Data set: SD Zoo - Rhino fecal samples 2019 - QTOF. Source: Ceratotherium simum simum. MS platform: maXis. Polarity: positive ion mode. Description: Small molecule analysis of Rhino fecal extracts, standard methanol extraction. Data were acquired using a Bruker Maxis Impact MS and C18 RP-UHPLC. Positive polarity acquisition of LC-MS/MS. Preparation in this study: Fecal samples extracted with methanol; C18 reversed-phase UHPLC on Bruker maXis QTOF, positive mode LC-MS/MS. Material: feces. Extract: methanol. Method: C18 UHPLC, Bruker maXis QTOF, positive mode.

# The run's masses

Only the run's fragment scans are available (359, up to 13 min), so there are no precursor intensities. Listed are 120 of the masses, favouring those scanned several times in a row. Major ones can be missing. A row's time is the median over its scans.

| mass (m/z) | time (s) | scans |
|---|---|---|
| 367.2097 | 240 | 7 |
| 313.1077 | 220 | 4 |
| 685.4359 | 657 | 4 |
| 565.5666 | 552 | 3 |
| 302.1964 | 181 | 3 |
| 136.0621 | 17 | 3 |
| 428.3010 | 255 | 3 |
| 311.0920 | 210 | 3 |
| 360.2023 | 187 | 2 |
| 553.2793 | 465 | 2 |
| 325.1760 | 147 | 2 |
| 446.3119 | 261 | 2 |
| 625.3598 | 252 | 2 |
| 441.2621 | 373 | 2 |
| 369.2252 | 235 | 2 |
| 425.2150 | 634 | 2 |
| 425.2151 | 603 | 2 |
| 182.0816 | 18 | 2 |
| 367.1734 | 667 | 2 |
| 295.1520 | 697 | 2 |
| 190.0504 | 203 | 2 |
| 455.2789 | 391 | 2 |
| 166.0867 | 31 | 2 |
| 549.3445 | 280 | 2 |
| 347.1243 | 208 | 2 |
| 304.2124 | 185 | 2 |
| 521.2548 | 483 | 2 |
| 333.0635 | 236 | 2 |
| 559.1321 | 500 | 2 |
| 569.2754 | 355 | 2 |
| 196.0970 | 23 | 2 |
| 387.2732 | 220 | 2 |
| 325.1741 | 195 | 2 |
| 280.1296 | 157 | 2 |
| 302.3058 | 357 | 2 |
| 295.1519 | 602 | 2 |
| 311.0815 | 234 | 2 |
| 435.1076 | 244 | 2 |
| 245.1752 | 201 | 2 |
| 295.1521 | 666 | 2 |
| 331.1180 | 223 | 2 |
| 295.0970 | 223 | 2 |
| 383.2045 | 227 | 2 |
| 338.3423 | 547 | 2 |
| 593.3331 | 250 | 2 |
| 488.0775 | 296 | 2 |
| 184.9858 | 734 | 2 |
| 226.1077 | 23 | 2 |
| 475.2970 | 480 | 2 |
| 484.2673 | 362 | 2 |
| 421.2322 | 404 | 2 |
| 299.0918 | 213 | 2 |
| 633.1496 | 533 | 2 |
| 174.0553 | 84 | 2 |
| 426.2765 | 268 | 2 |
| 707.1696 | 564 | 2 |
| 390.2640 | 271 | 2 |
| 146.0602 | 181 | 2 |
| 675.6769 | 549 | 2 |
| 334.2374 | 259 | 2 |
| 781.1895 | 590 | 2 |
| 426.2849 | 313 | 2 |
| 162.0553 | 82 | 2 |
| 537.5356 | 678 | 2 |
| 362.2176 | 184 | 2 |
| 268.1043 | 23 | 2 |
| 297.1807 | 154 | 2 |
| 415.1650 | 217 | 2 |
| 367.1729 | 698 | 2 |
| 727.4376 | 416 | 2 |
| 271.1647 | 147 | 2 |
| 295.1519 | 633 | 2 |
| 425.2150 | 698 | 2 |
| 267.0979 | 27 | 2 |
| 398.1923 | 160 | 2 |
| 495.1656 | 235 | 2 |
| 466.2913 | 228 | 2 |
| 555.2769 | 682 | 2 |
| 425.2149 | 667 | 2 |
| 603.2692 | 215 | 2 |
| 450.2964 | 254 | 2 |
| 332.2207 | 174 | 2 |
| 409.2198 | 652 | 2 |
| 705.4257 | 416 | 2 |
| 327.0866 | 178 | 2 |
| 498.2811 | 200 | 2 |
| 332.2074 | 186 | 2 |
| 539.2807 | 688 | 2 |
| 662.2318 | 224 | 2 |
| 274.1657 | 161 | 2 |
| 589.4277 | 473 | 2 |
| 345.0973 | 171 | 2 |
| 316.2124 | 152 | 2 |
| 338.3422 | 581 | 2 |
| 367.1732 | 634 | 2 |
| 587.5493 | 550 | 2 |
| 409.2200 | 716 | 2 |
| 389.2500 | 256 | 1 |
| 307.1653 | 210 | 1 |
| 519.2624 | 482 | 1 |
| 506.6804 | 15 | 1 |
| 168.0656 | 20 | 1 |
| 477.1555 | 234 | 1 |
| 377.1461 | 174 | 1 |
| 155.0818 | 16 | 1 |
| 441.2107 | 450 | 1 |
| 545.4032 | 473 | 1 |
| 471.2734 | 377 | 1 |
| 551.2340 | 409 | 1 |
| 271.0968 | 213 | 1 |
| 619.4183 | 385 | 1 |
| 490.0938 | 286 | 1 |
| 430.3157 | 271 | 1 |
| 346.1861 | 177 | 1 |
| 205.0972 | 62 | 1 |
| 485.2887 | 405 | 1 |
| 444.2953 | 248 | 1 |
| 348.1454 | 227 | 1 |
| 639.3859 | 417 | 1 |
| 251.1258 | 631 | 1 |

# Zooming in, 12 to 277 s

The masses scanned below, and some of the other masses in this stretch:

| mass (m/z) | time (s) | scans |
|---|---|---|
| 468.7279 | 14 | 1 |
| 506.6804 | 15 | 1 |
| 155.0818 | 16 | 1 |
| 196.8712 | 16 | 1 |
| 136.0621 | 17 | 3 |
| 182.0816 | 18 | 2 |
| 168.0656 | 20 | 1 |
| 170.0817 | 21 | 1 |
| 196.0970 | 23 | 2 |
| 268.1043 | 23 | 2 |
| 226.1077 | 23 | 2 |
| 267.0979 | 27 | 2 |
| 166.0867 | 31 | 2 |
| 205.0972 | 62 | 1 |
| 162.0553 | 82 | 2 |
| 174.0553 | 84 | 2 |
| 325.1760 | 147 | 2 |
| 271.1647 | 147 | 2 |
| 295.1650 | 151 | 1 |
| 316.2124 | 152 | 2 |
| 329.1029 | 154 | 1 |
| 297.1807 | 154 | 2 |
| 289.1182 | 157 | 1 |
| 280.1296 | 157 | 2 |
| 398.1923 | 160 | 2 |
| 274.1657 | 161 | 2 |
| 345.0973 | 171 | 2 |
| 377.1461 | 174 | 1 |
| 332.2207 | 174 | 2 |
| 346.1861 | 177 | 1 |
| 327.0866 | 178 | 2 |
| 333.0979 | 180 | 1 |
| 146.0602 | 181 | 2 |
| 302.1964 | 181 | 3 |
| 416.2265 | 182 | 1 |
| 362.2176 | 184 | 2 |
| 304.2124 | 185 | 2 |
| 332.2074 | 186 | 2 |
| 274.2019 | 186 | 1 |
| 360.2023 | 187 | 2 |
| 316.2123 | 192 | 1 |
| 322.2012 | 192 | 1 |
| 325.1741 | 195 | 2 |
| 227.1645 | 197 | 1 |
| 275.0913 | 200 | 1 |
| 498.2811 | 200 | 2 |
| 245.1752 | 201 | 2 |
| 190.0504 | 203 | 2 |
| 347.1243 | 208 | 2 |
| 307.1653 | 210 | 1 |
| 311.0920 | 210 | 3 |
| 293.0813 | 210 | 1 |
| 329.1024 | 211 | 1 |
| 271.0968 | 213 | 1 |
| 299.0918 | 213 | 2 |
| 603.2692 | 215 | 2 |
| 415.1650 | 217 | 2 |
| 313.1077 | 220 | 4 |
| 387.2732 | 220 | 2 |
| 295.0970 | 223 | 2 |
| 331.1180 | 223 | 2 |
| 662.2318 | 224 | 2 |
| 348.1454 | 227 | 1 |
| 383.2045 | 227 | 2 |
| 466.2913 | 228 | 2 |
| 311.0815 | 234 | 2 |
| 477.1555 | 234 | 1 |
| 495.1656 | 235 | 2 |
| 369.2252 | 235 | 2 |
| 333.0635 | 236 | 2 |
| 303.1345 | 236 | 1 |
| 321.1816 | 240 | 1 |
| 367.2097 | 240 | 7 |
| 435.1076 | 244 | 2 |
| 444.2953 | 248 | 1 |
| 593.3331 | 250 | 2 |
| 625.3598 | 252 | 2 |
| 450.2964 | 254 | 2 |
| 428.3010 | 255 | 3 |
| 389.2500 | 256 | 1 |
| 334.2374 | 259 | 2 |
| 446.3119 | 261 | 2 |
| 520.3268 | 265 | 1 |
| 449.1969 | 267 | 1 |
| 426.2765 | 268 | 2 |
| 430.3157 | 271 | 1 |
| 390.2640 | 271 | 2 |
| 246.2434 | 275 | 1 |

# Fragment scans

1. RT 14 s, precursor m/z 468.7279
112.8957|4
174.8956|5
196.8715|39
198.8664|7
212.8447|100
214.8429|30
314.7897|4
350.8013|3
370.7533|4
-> Likely inorganic or metal-containing ion.

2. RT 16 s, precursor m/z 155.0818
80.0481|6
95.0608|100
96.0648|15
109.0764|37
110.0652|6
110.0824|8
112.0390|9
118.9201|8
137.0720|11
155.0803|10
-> Ion C7H11N2O2+, likely [M+H]+ of C7H10N2O2; structure open.
Annotated peaks: 95.0608 C5H7N2+ loss of C2H4O2; 109.0764 C6H9N2+ loss of CH2O2; 112.0390 C5H6NO2+ loss of C2H5N; 137.0720 C7H9N2O+ loss of H2O; 155.0803 C7H11N2O2+ precursor
Chance of each structure for C7H10N2O2 [M+H]+: 3-(3-methylimidazol-4-yl)propanoic acid, Cn1cncc1CCC(=O)O, p=0.15; something else, p=0.85

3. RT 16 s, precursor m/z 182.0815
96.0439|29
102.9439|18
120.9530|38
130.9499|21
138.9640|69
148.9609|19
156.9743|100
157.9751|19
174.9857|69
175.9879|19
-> Ion C9H12NO3+, likely [M+H]+ of C9H11NO3; structure open. Some main peaks are unassigned, so the spectrum may be mixed.

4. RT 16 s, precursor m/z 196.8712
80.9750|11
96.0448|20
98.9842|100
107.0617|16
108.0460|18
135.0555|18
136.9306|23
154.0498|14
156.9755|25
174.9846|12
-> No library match. No formula scored well.

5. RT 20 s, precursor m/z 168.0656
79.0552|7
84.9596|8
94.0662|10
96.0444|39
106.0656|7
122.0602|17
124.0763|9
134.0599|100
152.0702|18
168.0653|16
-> The ion is C8H10NO3+.

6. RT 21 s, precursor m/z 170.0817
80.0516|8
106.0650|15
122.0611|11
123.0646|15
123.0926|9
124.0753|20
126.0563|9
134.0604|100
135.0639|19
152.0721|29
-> Likely pyridoxine, Cc1ncc(CO)c(CO)c1O (C8H11NO3, [M+H]+).
Annotated peaks: 106.0650 C7H8N+ loss of CH2O2 + H2O; 122.0611 C7H8NO+ loss of CH4O2; 124.0753 C7H10NO+ loss of CH2O2; 126.0563 C6H8NO2+ loss of C2H4O; 134.0604 C8H8NO+ loss of 2 H2O; 152.0721 C8H10NO2+ loss of H2O
Chance of each structure for C8H11NO3 [M+H]+: pyridoxine, Cc1ncc(CO)c(CO)c1O, p=0.88; something else, p=0.12

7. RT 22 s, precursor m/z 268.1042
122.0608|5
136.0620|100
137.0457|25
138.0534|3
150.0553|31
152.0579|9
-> Likely Adenosine, Nc1ncnc2c1ncn2C1OC(CO)C(O)C1O (C10H13N5O4, [M+H]+).
Annotated peaks: 122.0608 C7H8NO+; 136.0620 C5H6N5+ protonated adenine; 137.0457 C5H5N4O+; 150.0553 C8H8NO2+
Chance of each structure for C10H13N5O4 [M+H]+: Adenosine, Nc1ncnc2c1ncn2C1OC(CO)C(O)C1O, p=0.74; something else, p=0.26

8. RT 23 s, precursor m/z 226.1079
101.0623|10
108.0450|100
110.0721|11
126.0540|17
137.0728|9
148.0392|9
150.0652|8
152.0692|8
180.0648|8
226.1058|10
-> Ion C11H16NO4+, likely [M+H]+ of C11H15NO4; structure open.
Annotated peaks: 108.0450 C6H6NO+; 148.0392 C8H6NO2+; 226.1058 C11H16NO4+ precursor

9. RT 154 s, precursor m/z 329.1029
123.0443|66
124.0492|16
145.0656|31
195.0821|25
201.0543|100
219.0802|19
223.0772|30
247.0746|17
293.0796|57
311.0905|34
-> Ion C18H17O6+, likely [M+H]+ of C18H16O6; structure open.
Annotated peaks: 123.0443 C7H7O2+; 145.0656 C10H9O+; 195.0821 C14H11O+; 201.0543 C12H9O3+; 219.0802 C16H11O+; 223.0772 C15H11O2+; 247.0746 C17H11O2+; 311.0905 C18H15O5+ loss of H2O

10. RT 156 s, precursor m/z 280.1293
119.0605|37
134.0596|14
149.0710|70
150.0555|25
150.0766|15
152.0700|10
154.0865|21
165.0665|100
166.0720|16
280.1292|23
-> The ion is C13H18N3O4+.
Annotated peaks: 119.0605 C7H7N2+; 134.0596 C8H8NO+; 149.0710 C8H9N2O+; 150.0555 C8H8NO2+; 152.0700 C8H10NO2+; 154.0865 C8H12NO2+; 165.0665 C8H9N2O2+; 280.1292 C13H18N3O4+ precursor
Chance of each structure for C13H17N3O4 [M+H]+: Cc1ncc(CO)c(C=NN2CCCC2C(=O)O)c1O (in silico), p=0.12; something else, p=0.88

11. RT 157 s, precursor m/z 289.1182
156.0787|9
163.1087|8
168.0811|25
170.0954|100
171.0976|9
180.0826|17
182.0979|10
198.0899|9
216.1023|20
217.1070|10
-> Ion C15H17N2O4+, likely [M+H]+ of C15H16N2O4; structure open.
Annotated peaks: 168.0811 C12H10N+; 182.0979 C13H12N+; 216.1023 C13H14NO2+ loss of C2H3NO2
Chance of each structure for C15H16N2O4 [M+H]+: O=C(O)CCC1NC(C(=O)O)Cc2c1[nH]c1ccccc21, p=0.49; O=C(O)CCC1(C(=O)O)NCCc2c1[nH]c1ccccc21, p=0.09; something else, p=0.42

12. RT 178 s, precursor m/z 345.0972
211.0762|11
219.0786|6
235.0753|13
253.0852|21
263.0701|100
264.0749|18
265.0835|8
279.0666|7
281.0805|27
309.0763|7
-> Ion C18H17O7+, likely [M+H]+ of C18H16O7; structure open.
Annotated peaks: 211.0762 C14H11O2+; 235.0753 C16H11O2+; 253.0852 C16H13O3+ loss of C2H4O4; 263.0701 C17H11O3+; 279.0666 C17H11O4+; 281.0805 C17H13O4+ loss of CH2O2 + H2O; 309.0763 C18H13O5+ loss of 2 H2O

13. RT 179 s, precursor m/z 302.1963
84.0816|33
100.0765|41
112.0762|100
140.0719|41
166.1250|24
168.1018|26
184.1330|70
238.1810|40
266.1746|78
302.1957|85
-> The ion is C15H28NO5+.
Annotated peaks: 84.0816 C5H10N+; 100.0765 C5H10NO+; 112.0762 C6H10NO+; 140.0719 C7H10NO2+; 168.1018 C9H14NO2+; 184.1330 C10H18NO2+; 238.1810 C14H24NO2+ loss of CH2O2 + H2O; 266.1746 C15H24NO3+ loss of 2 H2O; 302.1957 C15H28NO5+ precursor

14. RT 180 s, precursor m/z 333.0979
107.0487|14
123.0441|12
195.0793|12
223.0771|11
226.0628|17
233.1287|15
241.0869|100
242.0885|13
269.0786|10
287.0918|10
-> Ion C17H17O7+, likely [M+H]+ of C17H16O7; structure open.
Annotated peaks: 107.0487 C7H7O+; 123.0441 C7H7O2+; 223.0771 C15H11O2+; 226.0628 C14H10O3+•; 241.0869 C15H13O3+ loss of C2H4O4; 287.0918 C16H15O5+ loss of CH2O2

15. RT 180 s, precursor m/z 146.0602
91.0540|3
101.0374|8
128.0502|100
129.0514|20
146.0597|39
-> The ion is C9H8NO+.
Annotated peaks: 128.0502 C9H6N+ loss of H2O; 146.0597 C9H8NO+ precursor

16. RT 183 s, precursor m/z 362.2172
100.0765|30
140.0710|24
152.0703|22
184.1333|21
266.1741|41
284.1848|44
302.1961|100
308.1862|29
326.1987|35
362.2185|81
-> Ion C17H32NO7+, likely [M+H]+ of C17H31NO7; structure open.
Annotated peaks: 100.0765 C5H10NO+; 140.0710 C7H10NO2+; 152.0703 C8H10NO2+; 184.1333 C10H18NO2+; 266.1741 C15H24NO3+; 284.1848 C15H26NO4+ loss of C2H6O3; 302.1961 C15H28NO5+ loss of C2H4O2; 308.1862 C17H26NO4+ loss of 3 H2O; 326.1987 C17H28NO5+ loss of 2 H2O; 362.2185 C17H32NO7+ precursor

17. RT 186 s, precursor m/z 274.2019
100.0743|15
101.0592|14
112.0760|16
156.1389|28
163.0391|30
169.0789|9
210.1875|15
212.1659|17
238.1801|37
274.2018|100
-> Ion C14H28NO4+, likely [M+H]+ of C14H27NO4; structure open. Class: Fatty Acyls.
Annotated peaks: 101.0592 C5H9O2+; 112.0760 C6H10NO+; 156.1389 C9H18NO+; 212.1659 C12H22NO2+ loss of C2H6O2; 238.1801 C14H24NO2+ loss of 2 H2O; 274.2018 C14H28NO4+ precursor
Chance of each structure for C14H27NO4 [M+H]+: O=C(O)CCCCCCCCNCCCCC(=O)O (in silico), p=0.16; something else, p=0.84

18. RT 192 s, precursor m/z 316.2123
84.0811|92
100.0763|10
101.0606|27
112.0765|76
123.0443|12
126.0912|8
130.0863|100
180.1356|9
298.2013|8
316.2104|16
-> Ion formula probably C16H30NO5+.
Annotated peaks: 84.0811 C5H10N+; 100.0763 C5H10NO+; 101.0606 C5H9O2+; 112.0765 C6H10NO+; 123.0443 C7H7O2+; 126.0912 C7H12NO+; 130.0863 C6H12NO2+; 298.2013 C16H28NO4+ loss of H2O; 316.2104 C16H30NO5+ precursor

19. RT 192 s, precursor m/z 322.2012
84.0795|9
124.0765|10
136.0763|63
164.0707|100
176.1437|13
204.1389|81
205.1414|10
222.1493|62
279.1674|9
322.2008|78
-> The ion is C18H28NO4+.
Annotated peaks: 124.0765 C7H10NO+; 136.0763 C8H10NO+; 164.0707 C9H10NO2+; 176.1437 C12H18N+; 204.1389 C13H18NO+; 222.1493 C13H20NO2+; 322.2008 C18H28NO4+ precursor

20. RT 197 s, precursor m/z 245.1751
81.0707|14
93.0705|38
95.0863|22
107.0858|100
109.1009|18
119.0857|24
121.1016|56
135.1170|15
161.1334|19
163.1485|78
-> Ion C13H25O4+, likely [M+H]+ of C13H24O4; structure open.
Annotated peaks: 81.0707 C6H9+; 93.0705 C7H9+; 95.0863 C7H11+; 107.0858 C8H11+; 109.1009 C8H13+; 119.0857 C9H11+; 121.1016 C9H13+; 135.1170 C10H15+; 161.1334 C12H17+; 163.1485 C12H19+

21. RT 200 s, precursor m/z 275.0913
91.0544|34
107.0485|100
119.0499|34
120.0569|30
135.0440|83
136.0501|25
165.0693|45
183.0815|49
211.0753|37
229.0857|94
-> Ion C15H15O5+, likely [M+H]+ of C15H14O5; structure open.
Annotated peaks: 91.0544 C7H7+; 107.0485 C7H7O+; 119.0499 C8H7O+; 120.0569 C8H8O+•; 135.0440 C8H7O2+; 165.0693 C13H9+; 183.0815 C13H11O+ loss of C2H4O4; 211.0753 C14H11O2+ loss of CH2O2 + H2O; 229.0857 C14H13O3+ loss of CH2O2
Chance of each structure for C15H14O5 [M+H]+: O=C(O)C(Cc1ccc(O)cc1)c1cc(O)cc(O)c1 (in silico), p=0.06; 3-(2,4-dihydroxyphenyl)-2-(4-hydroxyphenyl)propanoic acid, O=C(O)C(Cc1ccc(O)cc1O)c1ccc(O)cc1, p=0.03; O=C(O)C(Cc1cccc(O)c1)c1cc(O)cc(O)c1 (in silico), p=0.03; something else, p=0.88

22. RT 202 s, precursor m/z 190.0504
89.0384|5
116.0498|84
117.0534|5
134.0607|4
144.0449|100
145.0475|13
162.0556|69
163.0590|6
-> Level 2: Kynurenic acid | C10H7NO3 | [M+H]+ | O=C(O)c1cc(O)c2ccccc2n1.
Annotated peaks: 89.0384 C7H5+; 116.0498 C8H6N+ loss of C2H2O3; 144.0449 C9H6NO+ loss of CH2O2; 162.0556 C9H8NO2+ loss of CO

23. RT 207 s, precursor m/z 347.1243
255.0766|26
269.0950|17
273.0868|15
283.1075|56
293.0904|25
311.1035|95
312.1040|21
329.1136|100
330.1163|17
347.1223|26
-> Ion C17H19N2O6+, likely [M+H]+ of C17H18N2O6; structure open.
Annotated peaks: 255.0766 C14H11N2O3+ loss of C3H8O3; 273.0868 C14H13N2O4+ loss of C3H6O2; 283.1075 C16H15N2O3+ loss of CH2O2 + H2O; 293.0904 C14H15NO6+•; 311.1035 C17H15N2O4+ loss of 2 H2O; 329.1136 C17H17N2O5+ loss of H2O; 347.1223 C17H19N2O6+ precursor

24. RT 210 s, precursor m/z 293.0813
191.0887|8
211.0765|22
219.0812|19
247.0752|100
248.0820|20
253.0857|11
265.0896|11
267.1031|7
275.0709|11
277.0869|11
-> The ion is C18H13O4+.
Annotated peaks: 211.0765 C14H11O2+ loss of C4H2O2; 219.0812 C16H11O+ loss of C2H2O3; 247.0752 C17H11O2+ loss of CH2O2; 275.0709 C18H11O3+ loss of H2O
Chance of each structure for C18H12O4 [M+H]+: 2,3-bis(4-hydroxyphenyl)cyclohexa-2,5-diene-1,4-dione, O=C1C=CC(=O)C(c2ccc(O)cc2)=C1c1ccc(O)cc1, p=0.06; 4,5,9-trihydroxy-2-methylbenzo[b]fluoren-10-one, Cc1cc(O)c2c(c1)C=C1C(=O)c3c(O)cccc3C(O)=C12, p=0.04; something else, p=0.90

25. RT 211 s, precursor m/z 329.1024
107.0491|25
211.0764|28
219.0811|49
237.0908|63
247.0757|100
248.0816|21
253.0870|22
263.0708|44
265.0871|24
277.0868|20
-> Ion C18H17O6+, likely [M+H]+ of C18H16O6; structure open.
Annotated peaks: 107.0491 C7H7O+; 211.0764 C14H11O2+; 219.0811 C16H11O+; 237.0908 C16H13O2+ loss of C2H4O4; 247.0757 C17H11O2+; 253.0870 C16H13O3+ loss of C2H4O3; 263.0708 C17H11O3+; 265.0871 C17H13O3+ loss of CH2O2 + H2O

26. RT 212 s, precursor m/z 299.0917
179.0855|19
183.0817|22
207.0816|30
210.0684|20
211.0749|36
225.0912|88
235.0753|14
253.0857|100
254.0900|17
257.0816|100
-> The ion is C17H15O5+.
Annotated peaks: 179.0855 C14H11+; 183.0817 C13H11O+; 207.0816 C15H11O+ loss of C2H4O4; 210.0684 C14H10O2+•; 211.0749 C14H11O2+ loss of C3H4O3; 225.0912 C15H13O2+ loss of C2H2O3; 235.0753 C16H11O2+ loss of CH2O2 + H2O; 253.0857 C16H13O3+ loss of CH2O2; 257.0816 C15H13O4+ loss of C2H2O

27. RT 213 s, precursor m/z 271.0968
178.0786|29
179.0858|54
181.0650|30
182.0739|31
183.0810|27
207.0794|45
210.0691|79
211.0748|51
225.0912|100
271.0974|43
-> Ion C16H15O4+, likely [M+H]+ of C16H14O4; structure open.
Annotated peaks: 178.0786 C14H10+•; 179.0858 C14H11+ loss of C2H4O4; 181.0650 C13H9O+ loss of C3H6O3; 182.0739 C13H10O+•; 183.0810 C13H11O+ loss of C3H4O3; 210.0691 C14H10O2+•; 211.0748 C14H11O2+ loss of C2H4O2; 225.0912 C15H13O2+ loss of CH2O2; 271.0974 C16H15O4+ precursor

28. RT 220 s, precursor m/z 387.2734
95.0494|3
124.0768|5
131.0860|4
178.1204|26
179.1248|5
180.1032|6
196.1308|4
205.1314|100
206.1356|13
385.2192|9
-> The ion is C20H36N4NaO2+.
Annotated peaks: 124.0768 C7H10NO+; 178.1204 C9H17NNaO+; 180.1032 C10H14NO2+; 205.1314 C10H18N2NaO+

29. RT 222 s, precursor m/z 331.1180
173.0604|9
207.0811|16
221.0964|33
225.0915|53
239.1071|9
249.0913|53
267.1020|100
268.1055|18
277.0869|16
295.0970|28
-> Ion C18H19O6+, likely [M+H]+ of C18H18O6; structure open.
Annotated peaks: 173.0604 C11H9O2+; 207.0811 C15H11O+; 221.0964 C16H13O+; 225.0915 C15H13O2+; 239.1071 C16H15O2+ loss of C2H4O4; 249.0913 C17H13O2+; 267.1020 C17H15O3+ loss of CH2O2 + H2O; 277.0869 C18H13O3+ loss of 3 H2O; 295.0970 C18H15O4+ loss of 2 H2O

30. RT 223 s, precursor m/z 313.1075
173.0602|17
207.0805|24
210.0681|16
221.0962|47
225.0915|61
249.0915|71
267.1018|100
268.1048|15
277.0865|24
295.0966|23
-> Comes out with scan 29, and the two masses fit one molecule, C18H18O6, as [M+H]+ there and [M+H-H2O]+ here. That would make the ion C18H17O5+.
Annotated peaks: 173.0602 C11H9O2+; 207.0805 C15H11O+; 210.0681 C14H10O2+•; 221.0962 C16H13O+ loss of C2H4O4; 225.0915 C15H13O2+ loss of C3H4O3; 249.0915 C17H13O2+ loss of CH2O2 + H2O; 267.1018 C17H15O3+ loss of CH2O2; 277.0865 C18H13O3+ loss of 2 H2O; 295.0966 C18H15O4+ loss of H2O

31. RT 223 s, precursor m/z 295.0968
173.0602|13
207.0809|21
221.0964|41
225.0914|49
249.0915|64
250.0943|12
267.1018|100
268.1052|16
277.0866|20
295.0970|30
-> Appears at about the same time as scan 29, and the two masses fit one molecule, C18H18O6, as [M+H]+ there and [M+H-2H2O]+ here. So this ion is probably C18H15O4+.
Annotated peaks: 173.0602 C11H9O2+; 207.0809 C15H11O+ loss of C3H4O3; 221.0964 C16H13O+ loss of C2H2O3; 225.0914 C15H13O2+ loss of C3H2O2; 249.0915 C17H13O2+ loss of CH2O2; 267.1018 C17H15O3+ loss of CO; 277.0866 C18H13O3+ loss of H2O; 295.0970 C18H15O4+ precursor

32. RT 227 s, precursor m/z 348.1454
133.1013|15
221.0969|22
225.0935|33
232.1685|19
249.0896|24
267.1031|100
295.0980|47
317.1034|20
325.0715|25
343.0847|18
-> Elutes with scan 29, and the two masses fit one molecule, C18H18O6, as [M+H]+ there and [M+NH4]+ here. So this ion is probably C18H22NO6+.
Annotated peaks: 133.1013 C10H13+; 221.0969 C16H13O+; 267.1031 C17H15O3+; 295.0980 C18H15O4+ loss of 2 H2O + NH3; 317.1034 C17H17O6+ loss of CH5N

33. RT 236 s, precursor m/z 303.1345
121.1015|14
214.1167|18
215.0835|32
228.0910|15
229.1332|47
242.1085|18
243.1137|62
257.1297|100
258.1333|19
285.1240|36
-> Ion C16H19N2O4+, likely [M+H]+ of C16H18N2O4; structure open.
Annotated peaks: 121.1015 C9H13+; 215.0835 C12H11N2O2+ loss of C4H8O2; 228.0910 C13H12N2O2+•; 229.1332 C14H17N2O+ loss of C2H2O3; 243.1137 C14H15N2O2+ loss of C2H4O2; 257.1297 C15H17N2O2+ loss of CH2O2; 285.1240 C16H17N2O3+ loss of H2O
Chance of each structure for C16H18N2O4 [M+H]+: C=CC1=C(C)C(=O)NC1=CC1=C(C)C(CCC(=O)O)C(=O)N1, p=0.14; C=CC1=C(C)C(=CC2=C(C)C(CCC(=O)O)C(=O)N2)NC1=O, p=0.13; something else, p=0.73

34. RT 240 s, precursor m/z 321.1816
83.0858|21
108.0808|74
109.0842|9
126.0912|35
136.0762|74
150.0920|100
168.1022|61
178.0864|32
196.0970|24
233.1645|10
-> Ion C17H25N2O4+, likely [M+H]+ of C17H24N2O4; structure open.
Annotated peaks: 83.0858 C6H11+; 108.0808 C7H10N+; 126.0912 C7H12NO+; 136.0762 C8H10NO+; 150.0920 C9H12NO+; 168.1022 C9H14NO2+; 178.0864 C10H12NO2+; 196.0970 C10H14NO3+; 233.1645 C14H21N2O+ loss of C3H4O3

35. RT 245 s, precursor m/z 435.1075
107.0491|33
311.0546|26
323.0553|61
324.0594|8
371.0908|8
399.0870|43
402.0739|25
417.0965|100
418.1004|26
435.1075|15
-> Ion C24H19O8+, likely [M+H]+ of C24H18O8; structure open.
Annotated peaks: 107.0491 C7H7O+; 311.0546 C17H11O6+; 323.0553 C18H11O6+; 371.0908 C23H15O5+ loss of CH2O2 + H2O; 399.0870 C24H15O6+ loss of 2 H2O; 402.0739 C23H14O7+•; 417.0965 C24H17O7+ loss of H2O; 435.1075 C24H19O8+ precursor

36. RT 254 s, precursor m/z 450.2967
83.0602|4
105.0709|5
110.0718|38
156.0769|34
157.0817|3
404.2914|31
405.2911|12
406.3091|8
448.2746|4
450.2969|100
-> Ion C24H40N3O5+, likely [M+H]+ of C24H39N3O5; structure open. Class: Carboxylic acids and derivatives.
Annotated peaks: 83.0602 C4H7N2+; 105.0709 C8H9+; 110.0718 C5H8N3+; 156.0769 C6H10N3O2+; 404.2914 C23H38N3O3+ loss of CH2O2; 406.3091 C23H40N3O3+ loss of CO2; 450.2969 C24H40N3O5+ precursor

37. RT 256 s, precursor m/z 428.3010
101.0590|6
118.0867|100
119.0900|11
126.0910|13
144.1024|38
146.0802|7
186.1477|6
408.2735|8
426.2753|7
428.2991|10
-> The ion is C23H42NO6+.
Annotated peaks: 101.0590 C5H9O2+; 118.0867 C5H12NO2+; 126.0910 C7H12NO+; 144.1024 C7H14NO2+; 428.2991 C23H42NO6+ precursor

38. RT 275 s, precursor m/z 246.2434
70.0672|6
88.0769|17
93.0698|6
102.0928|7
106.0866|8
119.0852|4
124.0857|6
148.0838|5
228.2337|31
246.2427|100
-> The ion is C14H32NO2+.
Annotated peaks: 93.0698 C7H9+; 228.2337 C14H30NO+ loss of H2O; 246.2427 C14H32NO2+ precursor

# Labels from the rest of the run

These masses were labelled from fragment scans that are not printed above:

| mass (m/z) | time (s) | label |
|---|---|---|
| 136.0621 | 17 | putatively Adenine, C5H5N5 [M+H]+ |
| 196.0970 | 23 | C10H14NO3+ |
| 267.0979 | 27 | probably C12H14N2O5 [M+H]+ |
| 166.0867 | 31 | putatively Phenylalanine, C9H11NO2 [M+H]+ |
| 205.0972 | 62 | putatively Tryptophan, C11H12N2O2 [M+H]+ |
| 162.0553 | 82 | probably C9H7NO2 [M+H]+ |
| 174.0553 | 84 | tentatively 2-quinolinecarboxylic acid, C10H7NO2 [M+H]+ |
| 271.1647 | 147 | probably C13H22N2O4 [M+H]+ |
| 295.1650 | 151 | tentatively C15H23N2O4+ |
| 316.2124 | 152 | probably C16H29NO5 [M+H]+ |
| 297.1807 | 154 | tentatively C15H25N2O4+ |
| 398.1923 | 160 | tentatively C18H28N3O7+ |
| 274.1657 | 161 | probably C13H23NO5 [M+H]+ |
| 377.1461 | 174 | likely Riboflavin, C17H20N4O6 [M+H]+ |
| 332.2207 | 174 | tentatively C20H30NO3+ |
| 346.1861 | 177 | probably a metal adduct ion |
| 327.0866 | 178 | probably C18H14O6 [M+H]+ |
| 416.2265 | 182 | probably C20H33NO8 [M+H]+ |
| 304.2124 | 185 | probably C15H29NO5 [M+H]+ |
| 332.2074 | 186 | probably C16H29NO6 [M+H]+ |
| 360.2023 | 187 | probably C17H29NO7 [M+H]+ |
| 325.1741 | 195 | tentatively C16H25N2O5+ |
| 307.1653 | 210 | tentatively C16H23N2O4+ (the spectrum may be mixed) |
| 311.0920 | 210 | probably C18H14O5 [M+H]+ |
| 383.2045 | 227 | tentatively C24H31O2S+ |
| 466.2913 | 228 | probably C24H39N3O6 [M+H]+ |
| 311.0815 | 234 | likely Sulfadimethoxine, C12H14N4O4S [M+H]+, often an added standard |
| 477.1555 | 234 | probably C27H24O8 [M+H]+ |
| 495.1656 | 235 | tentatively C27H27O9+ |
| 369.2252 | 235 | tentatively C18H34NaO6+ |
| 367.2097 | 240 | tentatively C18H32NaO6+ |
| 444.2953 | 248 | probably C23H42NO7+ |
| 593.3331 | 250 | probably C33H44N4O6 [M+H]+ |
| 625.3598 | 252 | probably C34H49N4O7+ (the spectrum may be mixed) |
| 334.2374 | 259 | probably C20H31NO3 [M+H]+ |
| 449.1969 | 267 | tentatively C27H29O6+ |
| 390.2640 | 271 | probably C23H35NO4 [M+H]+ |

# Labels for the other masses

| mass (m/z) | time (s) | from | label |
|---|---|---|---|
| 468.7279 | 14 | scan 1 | probably an inorganic or metal-containing ion |
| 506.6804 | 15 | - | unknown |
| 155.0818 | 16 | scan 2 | probably C7H10N2O2 [M+H]+ |
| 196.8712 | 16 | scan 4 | unknown |
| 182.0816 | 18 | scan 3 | probably C9H11NO3 [M+H]+ (the spectrum may be mixed) |
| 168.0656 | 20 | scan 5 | probably C8H10NO3+ |
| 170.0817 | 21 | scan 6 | likely pyridoxine, C8H11NO3 [M+H]+ |
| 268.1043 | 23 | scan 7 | likely Adenosine, C10H13N5O4 [M+H]+ |
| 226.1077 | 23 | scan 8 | probably C11H15NO4 [M+H]+ |
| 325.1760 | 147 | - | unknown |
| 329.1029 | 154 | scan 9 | probably C18H16O6 [M+H]+ |
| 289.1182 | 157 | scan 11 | probably C15H16N2O4 [M+H]+ |
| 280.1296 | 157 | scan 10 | C13H18N3O4+ |
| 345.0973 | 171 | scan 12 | probably C18H16O7 [M+H]+ |
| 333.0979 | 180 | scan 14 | probably C17H16O7 [M+H]+ |
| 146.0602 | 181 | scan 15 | C9H8NO+ |
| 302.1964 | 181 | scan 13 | C15H28NO5+ |
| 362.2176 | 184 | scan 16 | probably C17H31NO7 [M+H]+ |
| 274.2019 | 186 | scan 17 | probably C14H27NO4 [M+H]+ |
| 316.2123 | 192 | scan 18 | tentatively C16H30NO5+ |
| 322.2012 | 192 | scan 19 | C18H28NO4+ |
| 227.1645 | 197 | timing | probably [M+H-H2O]+ of the molecule that gives 245.1752 (C13H24O4) |
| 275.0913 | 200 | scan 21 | probably C15H14O5 [M+H]+ |
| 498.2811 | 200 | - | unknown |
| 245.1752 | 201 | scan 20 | probably C13H24O4 [M+H]+ |
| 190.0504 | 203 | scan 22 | putatively Kynurenic acid, C10H7NO3 [M+H]+ |
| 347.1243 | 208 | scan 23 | probably C17H18N2O6 [M+H]+ |
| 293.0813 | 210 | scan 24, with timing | probably [M+H-2H2O]+ of the molecule that gives 329.1024 (C18H16O6) |
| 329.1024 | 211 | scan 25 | probably C18H16O6 [M+H]+ |
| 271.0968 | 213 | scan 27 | probably C16H14O4 [M+H]+ |
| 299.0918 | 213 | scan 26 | C17H15O5+ |
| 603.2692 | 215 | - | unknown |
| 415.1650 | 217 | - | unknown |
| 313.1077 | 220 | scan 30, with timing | probably [M+H-H2O]+ of the molecule that gives 331.1180 (C18H18O6) |
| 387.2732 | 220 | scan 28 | C20H36N4NaO2+ |
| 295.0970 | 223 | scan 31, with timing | probably [M+H-2H2O]+ of the molecule that gives 331.1180 (C18H18O6) |
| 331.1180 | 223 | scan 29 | probably C18H18O6 [M+H]+ |
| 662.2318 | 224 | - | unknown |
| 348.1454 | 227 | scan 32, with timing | probably [M+NH4]+ of the molecule that gives 331.1180 (C18H18O6) |
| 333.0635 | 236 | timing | probably [M+Na]+ of the molecule that gives 311.0815 (likely Sulfadimethoxine), often an added standard |
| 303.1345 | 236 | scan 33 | probably C16H18N2O4 [M+H]+ |
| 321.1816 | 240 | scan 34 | probably C17H24N2O4 [M+H]+ |
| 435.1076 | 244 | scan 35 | probably C24H18O8 [M+H]+ |
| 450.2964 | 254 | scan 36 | probably C24H39N3O5 [M+H]+ |
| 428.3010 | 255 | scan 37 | C23H42NO6+ |
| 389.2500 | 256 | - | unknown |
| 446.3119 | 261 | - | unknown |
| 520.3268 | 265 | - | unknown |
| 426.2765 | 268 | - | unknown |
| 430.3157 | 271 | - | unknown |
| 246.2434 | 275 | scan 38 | C14H32NO2+ |

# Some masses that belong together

- At 201 s, 2 masses probably come from one molecule, C13H24O4: 245.1752 [M+H]+ and 227.1645 [M+H-H2O]+.
- At 211 s, 2 masses probably come from one molecule, C18H16O6: 329.1024 [M+H]+ and 293.0813 [M+H-2H2O]+.
- At 223 s, 4 masses probably come from one molecule, C18H18O6: 331.1180 [M+H]+, 348.1454 [M+NH4]+, 313.1077 [M+H-H2O]+ and 295.0970 [M+H-2H2O]+.
- At 234 s, 2 masses probably come from one molecule, likely Sulfadimethoxine (C12H14N4O4S), often an added standard: 311.0815 [M+H]+ and 333.0635 [M+Na]+.